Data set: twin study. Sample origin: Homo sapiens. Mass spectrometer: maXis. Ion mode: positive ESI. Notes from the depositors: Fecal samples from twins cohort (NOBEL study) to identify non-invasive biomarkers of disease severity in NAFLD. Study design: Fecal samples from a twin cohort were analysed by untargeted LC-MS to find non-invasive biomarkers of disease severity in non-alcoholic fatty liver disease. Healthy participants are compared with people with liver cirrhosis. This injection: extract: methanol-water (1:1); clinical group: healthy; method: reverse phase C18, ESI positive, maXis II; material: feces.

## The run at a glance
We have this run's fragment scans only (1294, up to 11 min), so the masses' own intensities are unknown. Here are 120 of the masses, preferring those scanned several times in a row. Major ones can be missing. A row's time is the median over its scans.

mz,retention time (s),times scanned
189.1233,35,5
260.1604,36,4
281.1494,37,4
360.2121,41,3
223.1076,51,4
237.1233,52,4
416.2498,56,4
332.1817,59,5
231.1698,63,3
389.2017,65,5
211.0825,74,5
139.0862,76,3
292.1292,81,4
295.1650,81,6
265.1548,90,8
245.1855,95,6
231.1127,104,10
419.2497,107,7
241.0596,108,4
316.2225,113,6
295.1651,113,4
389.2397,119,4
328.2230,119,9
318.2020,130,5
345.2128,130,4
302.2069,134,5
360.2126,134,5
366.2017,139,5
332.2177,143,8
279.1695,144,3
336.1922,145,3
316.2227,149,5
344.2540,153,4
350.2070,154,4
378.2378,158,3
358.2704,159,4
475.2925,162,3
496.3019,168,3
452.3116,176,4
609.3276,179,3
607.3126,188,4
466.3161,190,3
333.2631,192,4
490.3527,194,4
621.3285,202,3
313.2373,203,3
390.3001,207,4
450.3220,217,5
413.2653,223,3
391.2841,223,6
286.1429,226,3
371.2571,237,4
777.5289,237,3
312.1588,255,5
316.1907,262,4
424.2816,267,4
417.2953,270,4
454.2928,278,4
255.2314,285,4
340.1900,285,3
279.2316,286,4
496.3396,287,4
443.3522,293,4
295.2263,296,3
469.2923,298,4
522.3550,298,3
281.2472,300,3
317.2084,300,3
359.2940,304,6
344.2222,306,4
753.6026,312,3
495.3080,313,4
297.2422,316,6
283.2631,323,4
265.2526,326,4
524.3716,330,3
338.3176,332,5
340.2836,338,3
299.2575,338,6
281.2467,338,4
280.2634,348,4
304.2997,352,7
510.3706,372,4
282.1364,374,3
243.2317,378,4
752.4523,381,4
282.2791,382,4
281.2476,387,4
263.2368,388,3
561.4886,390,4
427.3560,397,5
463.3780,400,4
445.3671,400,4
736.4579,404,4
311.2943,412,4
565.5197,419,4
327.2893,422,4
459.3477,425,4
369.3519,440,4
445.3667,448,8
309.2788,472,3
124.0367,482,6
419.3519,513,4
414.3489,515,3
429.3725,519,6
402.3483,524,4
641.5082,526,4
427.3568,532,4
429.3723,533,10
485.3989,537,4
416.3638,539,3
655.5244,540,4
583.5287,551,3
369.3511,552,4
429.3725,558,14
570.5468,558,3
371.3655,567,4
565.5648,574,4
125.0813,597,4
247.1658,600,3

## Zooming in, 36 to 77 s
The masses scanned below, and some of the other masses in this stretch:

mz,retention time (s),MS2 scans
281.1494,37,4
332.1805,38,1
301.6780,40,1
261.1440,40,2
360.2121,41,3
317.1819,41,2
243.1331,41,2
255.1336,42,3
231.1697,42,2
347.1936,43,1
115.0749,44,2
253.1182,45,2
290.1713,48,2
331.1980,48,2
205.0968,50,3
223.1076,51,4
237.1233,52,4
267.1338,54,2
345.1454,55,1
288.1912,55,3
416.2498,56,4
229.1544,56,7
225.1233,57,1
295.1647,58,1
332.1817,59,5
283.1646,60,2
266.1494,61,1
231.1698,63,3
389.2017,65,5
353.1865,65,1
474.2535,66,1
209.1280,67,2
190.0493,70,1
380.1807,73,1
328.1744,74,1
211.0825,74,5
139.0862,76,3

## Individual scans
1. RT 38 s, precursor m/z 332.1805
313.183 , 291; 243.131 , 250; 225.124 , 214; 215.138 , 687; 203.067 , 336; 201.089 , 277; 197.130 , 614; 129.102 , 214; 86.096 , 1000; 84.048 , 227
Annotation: Losses from the precursor: C8H13NO5 to 129.102. Small ions: 129.102 C6H13N2O+, 86.096 C5H12N+. Possible markers: 86.096 (leucine or isoleucine immonium).

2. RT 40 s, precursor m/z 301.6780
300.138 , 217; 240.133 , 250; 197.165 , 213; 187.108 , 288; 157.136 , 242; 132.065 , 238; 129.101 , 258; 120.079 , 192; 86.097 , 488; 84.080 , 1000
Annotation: Small ions: 84.080 C5H10N+. Possible markers: 84.080 (lysine or pipecolate immonium).

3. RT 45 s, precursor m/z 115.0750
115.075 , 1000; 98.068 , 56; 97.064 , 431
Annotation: Ion C6H11O2+, likely [M+H]+ of C6H10O2; structure open. (p = 0.92).
Annotated peaks:
- m/z 97.064 C6H9O+
- m/z 115.075 precursor
Candidates for C6H10O2 [M+H]+, with the chance of each:
- 18% Hexane-2,5-dione, CC(=O)CCC(C)=O
- 4% 5-Hexanolide, CC1CCCC(=O)O1
- 3% Gamma-Caprolactone, CCC1CCC(=O)O1
- 75% something else

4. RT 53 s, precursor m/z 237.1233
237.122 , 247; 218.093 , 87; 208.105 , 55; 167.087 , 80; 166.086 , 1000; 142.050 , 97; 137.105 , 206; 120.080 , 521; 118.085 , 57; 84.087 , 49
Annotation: Tentatively Ala-phe, CC(N)C(=O)NC(Cc1ccccc1)C(=O)O or a related isomer (C12H16N2O3, [M+H]+). (p = 0.58). Likely class: Carboxylic acids and derivatives.
Annotated peaks:
- m/z 118.085 C5H12NO2+
- m/z 120.080 C8H10N+
- m/z 142.050 C6H8NO3+
- m/z 166.086 C9H12NO2+
- m/z 237.122 precursor
Candidates for C12H16N2O3 [M+H]+, with the chance of each:
- 38% Ala-phe, CC(N)C(=O)NC(Cc1ccccc1)C(=O)O
- 21% beta-Ala-Phe, NCCC(=O)NC(Cc1ccccc1)C(=O)O
- 41% something else

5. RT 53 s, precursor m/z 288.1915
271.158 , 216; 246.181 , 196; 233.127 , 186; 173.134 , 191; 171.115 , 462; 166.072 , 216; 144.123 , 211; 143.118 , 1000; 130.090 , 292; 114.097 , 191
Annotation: Ion formula probably C13H26N3O4+. A better scan would help confirm this. Some main peaks are unassigned, so the spectrum may be mixed.

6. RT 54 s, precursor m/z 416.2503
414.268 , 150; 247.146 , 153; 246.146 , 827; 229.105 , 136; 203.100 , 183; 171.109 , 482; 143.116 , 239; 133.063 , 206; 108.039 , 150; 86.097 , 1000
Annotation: Small ions: 86.097 C5H12N+. Possible markers: 86.097 (leucine or isoleucine immonium).

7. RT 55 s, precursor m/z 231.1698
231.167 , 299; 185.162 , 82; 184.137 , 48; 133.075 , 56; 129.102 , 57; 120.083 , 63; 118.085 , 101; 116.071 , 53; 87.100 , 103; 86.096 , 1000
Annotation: [M+H]+ of C11H22N2O3; probably ValylIsoleucine, CCC(C)C(NC(=O)C(N)C(C)C)C(=O)O or a near isomer. (p = 0.72). Likely class: Carboxylic acids and derivatives. A better scan would help confirm this.
Annotated peaks:
- m/z 86.096 C5H12N+
- m/z 116.071 C5H10NO2+
- m/z 118.085 C5H12NO2+
- m/z 129.102 C6H13N2O+
- m/z 133.075 C8H9N2+

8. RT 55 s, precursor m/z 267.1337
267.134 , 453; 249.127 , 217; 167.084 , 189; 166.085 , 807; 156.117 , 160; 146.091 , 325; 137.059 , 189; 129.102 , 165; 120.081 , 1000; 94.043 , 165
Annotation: Ion formula probably C13H19N2O4+.

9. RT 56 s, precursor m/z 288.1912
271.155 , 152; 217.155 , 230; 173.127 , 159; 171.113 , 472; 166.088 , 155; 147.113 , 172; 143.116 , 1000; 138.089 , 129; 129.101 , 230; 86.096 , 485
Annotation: Ion formula probably C13H26N3O4+. A better scan would help confirm this.

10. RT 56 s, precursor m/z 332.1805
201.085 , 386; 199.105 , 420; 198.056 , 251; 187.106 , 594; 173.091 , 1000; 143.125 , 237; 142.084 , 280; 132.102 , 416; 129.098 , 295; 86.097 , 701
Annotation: Ion formula probably C14H26N3O6+. A better scan would help confirm this. (p = 0.80).
Annotated peaks:
- m/z 86.097 C5H12N+
- m/z 132.102 C6H14NO2+
- m/z 173.091 C7H13N2O3+
- m/z 187.106 C8H15N2O3+
- m/z 201.085 C8H13N2O4+
Candidates for C14H25N3O6 [M+H]+, with the chance of each:
- 10% Ala-Glu-Ile, CCC(C)C(NC(=O)C(CCC(=O)O)NC(=O)C(C)N)C(=O)O
- 9% Glu-Ala-Leu, CC(C)CC(NC(=O)C(C)NC(=O)C(N)CCC(=O)O)C(=O)O
- 5% Glu-Ala-Ile, CCC(C)C(NC(=O)C(C)NC(=O)C(N)CCC(=O)O)C(=O)O
- 5% Ile-Glu-Ala, CCC(C)C(N)C(=O)NC(CCC(=O)O)C(=O)NC(C)C(=O)O
- 71% something else

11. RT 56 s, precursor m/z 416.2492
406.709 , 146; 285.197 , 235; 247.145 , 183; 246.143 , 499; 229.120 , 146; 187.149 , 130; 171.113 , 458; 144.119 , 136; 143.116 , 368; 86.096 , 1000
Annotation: Small ions: 86.096 C5H12N+. Possible markers: 86.096 (leucine or isoleucine immonium).

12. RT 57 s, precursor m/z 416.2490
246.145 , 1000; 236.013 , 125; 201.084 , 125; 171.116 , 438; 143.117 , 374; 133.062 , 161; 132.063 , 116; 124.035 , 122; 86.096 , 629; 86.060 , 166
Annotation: Small ions: 171.116 C13H15+, 86.096 C5H12N+, 86.060 C4H8NO+. Possible markers: 86.096 (leucine or isoleucine immonium).

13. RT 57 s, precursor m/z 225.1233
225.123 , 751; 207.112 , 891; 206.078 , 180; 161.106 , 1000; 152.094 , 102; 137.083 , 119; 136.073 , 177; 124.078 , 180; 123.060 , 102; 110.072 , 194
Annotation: Ion C11H17N2O3+, likely [M+H]+ of C11H16N2O3; structure open. (p = 0.72).
Annotated peaks:
- m/z 137.083 C8H11NO+•
- m/z 152.094 C8H12N2O+•
- m/z 161.106 C10H13N2+
- m/z 207.112 C11H15N2O2+
- m/z 225.123 precursor

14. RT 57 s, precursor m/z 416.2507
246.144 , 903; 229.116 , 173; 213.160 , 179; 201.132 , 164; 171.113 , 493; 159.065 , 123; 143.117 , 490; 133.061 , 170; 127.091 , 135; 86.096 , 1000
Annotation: Ion formula probably C18H34N5O6+. (p = 0.53).
Annotated peaks:
- m/z 86.096 C5H12N+
- m/z 133.061 C4H9N2O3+
- m/z 143.117 C7H15N2O+
- m/z 171.113 C8H15N2O2+
- m/z 213.160 C11H21N2O2+
- m/z 229.116 C8H15N5O3+•
- m/z 246.144 C10H20N3O4+
Candidates for C18H33N5O6 [M+H]+, with the chance of each:
- 15% CC(C)CC(NC(=O)CNC(=O)CNC(=O)C(CC(C)C)NC(=O)CN)C(=O)O
- 85% something else

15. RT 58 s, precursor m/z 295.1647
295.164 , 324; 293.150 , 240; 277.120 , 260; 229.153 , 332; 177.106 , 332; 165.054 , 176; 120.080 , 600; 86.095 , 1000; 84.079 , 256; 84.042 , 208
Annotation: Ion formula probably C15H23N2O4+. A better scan would help confirm this.

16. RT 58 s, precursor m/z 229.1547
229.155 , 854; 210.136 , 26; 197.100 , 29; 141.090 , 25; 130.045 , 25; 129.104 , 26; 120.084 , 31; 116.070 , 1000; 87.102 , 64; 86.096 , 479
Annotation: Ion C11H21N2O3+, likely [M+H]+ of C11H20N2O3; structure open. (p = 0.93). Likely class: Carboxylic acids and derivatives. A better scan would help confirm this.
Annotated peaks:
- m/z 86.096 C5H12N+
- m/z 116.070 C5H10NO2+
- m/z 229.155 precursor
Candidates for C11H20N2O3 [M+H]+, with the chance of each:
- 8% H-Ile-Pro-OH, CCC(C)C(N)C(=O)N1CCCC1C(=O)O
- 5% Leucylproline, CC(C)CC(N)C(=O)N1CCCC1C(=O)O
- 87% something else

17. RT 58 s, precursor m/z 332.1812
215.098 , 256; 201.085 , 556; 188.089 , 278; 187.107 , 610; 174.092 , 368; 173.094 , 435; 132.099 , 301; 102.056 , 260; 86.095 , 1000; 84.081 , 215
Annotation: Ion formula probably C14H26N3O6+. (p = 0.53).
Annotated peaks:
- m/z 84.081 C5H10N+
- m/z 86.095 C5H12N+
- m/z 102.056 C4H8NO2+
- m/z 174.092 C11H12NO+
- m/z 187.107 C8H15N2O3+
Candidates for C14H25N3O6 [M+H]+, with the chance of each:
- 8% Glu-Ala-Leu, CC(C)CC(NC(=O)C(C)NC(=O)C(N)CCC(=O)O)C(=O)O
- 4% Ala-Glu-Ile, CCC(C)C(NC(=O)C(CCC(=O)O)NC(=O)C(C)N)C(=O)O
- 4% Ile-Glu-Ala, CCC(C)C(N)C(=O)NC(CCC(=O)O)C(=O)NC(C)C(=O)O
- 84% something else

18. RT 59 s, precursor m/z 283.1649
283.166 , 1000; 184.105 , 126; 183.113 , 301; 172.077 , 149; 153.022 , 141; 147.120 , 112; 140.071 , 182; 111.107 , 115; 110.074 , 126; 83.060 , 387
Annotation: Formula candidates: C14H23N2O4+, score 0.11. Small ions: 140.071 C7H10NO2+, 83.060 C4H7N2+.

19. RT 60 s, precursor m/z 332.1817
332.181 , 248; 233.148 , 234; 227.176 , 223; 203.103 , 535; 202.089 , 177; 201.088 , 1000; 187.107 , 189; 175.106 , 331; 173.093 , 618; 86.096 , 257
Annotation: Ion C14H26N3O6+, likely [M+H]+ of C14H25N3O6; structure open.

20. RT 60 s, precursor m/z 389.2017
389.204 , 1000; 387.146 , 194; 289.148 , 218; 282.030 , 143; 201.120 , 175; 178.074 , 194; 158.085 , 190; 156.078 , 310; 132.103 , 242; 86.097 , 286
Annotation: Ion formula probably C16H29N4O7+. A better scan would help confirm this.

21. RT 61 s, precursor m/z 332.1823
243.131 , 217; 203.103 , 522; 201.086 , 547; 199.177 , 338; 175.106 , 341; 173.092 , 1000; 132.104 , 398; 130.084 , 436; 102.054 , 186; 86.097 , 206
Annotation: Ion formula probably C14H26N3O6+. A better scan would help confirm this.

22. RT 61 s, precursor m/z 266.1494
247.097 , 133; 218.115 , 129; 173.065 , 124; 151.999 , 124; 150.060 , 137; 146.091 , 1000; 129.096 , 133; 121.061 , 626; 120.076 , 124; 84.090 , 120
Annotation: Ion formula probably C13H20N3O3+. Some main peaks are unassigned, so the spectrum may be mixed.

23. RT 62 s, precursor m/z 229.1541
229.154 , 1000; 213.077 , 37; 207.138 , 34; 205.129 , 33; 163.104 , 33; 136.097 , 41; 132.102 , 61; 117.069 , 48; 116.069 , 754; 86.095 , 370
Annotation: Composition C11H21N2O3+; not identified further. A better scan would help confirm this.

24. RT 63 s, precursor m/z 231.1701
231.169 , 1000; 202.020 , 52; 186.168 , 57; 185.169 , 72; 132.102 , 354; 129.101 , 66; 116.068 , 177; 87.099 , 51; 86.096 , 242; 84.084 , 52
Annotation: Ion C11H23N2O3+, likely [M+H]+ of C11H22N2O3; structure open.

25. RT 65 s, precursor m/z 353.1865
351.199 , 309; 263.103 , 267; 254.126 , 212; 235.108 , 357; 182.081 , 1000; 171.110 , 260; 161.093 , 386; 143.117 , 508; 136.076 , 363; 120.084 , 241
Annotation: Small ions: 136.076 C8H10NO+. Possible markers: 136.076 (tyrosine immonium).

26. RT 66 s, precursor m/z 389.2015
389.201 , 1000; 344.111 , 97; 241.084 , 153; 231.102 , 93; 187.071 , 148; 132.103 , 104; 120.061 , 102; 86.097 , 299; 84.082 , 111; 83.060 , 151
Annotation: Ion formula probably C16H29N4O7+. A better scan would help confirm this.

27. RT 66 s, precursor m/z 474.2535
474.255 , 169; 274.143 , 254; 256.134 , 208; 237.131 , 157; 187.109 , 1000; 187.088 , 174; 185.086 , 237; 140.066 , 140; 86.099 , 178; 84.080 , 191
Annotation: Small ions: 84.080 C5H10N+. Possible markers: 84.080 (lysine or pipecolate immonium).

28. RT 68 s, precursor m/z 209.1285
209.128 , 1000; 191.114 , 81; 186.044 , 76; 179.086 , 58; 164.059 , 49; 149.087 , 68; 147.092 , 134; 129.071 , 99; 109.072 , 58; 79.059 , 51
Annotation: Ion formula probably C11H17N2O2+. A better scan would help confirm this.

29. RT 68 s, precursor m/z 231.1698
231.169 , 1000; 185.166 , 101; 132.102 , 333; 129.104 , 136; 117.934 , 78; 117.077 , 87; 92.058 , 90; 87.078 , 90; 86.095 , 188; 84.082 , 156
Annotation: Composition C11H23N2O3+; not identified further.

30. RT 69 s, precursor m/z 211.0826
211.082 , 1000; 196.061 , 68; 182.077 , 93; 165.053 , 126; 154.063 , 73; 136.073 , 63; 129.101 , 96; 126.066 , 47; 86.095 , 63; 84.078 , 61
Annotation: Composition C8H11N4O3+; not identified further. A better scan would help confirm this.

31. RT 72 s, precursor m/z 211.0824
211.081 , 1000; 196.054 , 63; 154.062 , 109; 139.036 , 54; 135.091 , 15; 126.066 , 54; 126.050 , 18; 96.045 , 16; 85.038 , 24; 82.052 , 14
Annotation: Composition C8H11N4O3+; not identified further.

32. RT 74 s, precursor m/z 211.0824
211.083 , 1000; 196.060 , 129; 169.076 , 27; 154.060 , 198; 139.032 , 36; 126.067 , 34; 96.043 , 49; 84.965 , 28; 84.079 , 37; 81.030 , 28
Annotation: [M+H]+ of C8H10N4O3; best candidate, uncertain: 1,3,7-trimethyluric acid, Cn1c(=O)c2c(nc(O)n2C)n(C)c1=O.

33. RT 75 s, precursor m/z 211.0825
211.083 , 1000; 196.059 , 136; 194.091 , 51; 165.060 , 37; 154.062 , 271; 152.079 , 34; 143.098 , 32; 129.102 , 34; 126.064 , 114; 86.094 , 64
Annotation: Composition C8H11N4O3+; not identified further.

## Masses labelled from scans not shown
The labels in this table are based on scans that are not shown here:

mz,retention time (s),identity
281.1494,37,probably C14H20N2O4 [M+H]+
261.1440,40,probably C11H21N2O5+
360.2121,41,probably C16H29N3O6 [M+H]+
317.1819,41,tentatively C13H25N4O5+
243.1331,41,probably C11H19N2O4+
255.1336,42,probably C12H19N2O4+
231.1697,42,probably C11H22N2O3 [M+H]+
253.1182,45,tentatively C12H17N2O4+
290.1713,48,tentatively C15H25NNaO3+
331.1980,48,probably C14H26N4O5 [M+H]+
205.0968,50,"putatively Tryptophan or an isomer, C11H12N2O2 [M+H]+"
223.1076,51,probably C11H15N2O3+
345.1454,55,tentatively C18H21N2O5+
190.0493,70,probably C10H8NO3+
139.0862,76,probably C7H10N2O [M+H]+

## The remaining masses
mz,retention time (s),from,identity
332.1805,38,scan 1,not assigned
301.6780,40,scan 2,not assigned
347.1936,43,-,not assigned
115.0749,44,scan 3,probably C6H10O2 [M+H]+
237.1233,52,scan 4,"tentatively Ala-phe or an isomer, C12H16N2O3 [M+H]+"
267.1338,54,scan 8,tentatively C13H19N2O4+
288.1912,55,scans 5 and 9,tentatively C13H26N3O4+ (the spectrum may be mixed)
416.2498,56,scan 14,tentatively C18H34N5O6+
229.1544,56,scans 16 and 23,probably C11H20N2O3 [M+H]+
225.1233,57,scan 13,probably C11H16N2O3 [M+H]+
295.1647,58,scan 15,tentatively C15H23N2O4+
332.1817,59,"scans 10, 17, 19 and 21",probably C14H25N3O6 [M+H]+
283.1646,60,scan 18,not assigned
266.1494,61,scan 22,tentatively C13H20N3O3+ (the spectrum may be mixed)
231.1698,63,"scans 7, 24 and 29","likely ValylIsoleucine or an isomer, C11H22N2O3 [M+H]+"
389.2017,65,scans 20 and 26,tentatively C16H29N4O7+
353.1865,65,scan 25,not assigned
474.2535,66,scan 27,not assigned
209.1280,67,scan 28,tentatively C11H17N2O2+
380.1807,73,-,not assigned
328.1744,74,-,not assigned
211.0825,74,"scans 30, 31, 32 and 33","tentatively 1,3,7-trimethyluric acid, C8H10N4O3 [M+H]+"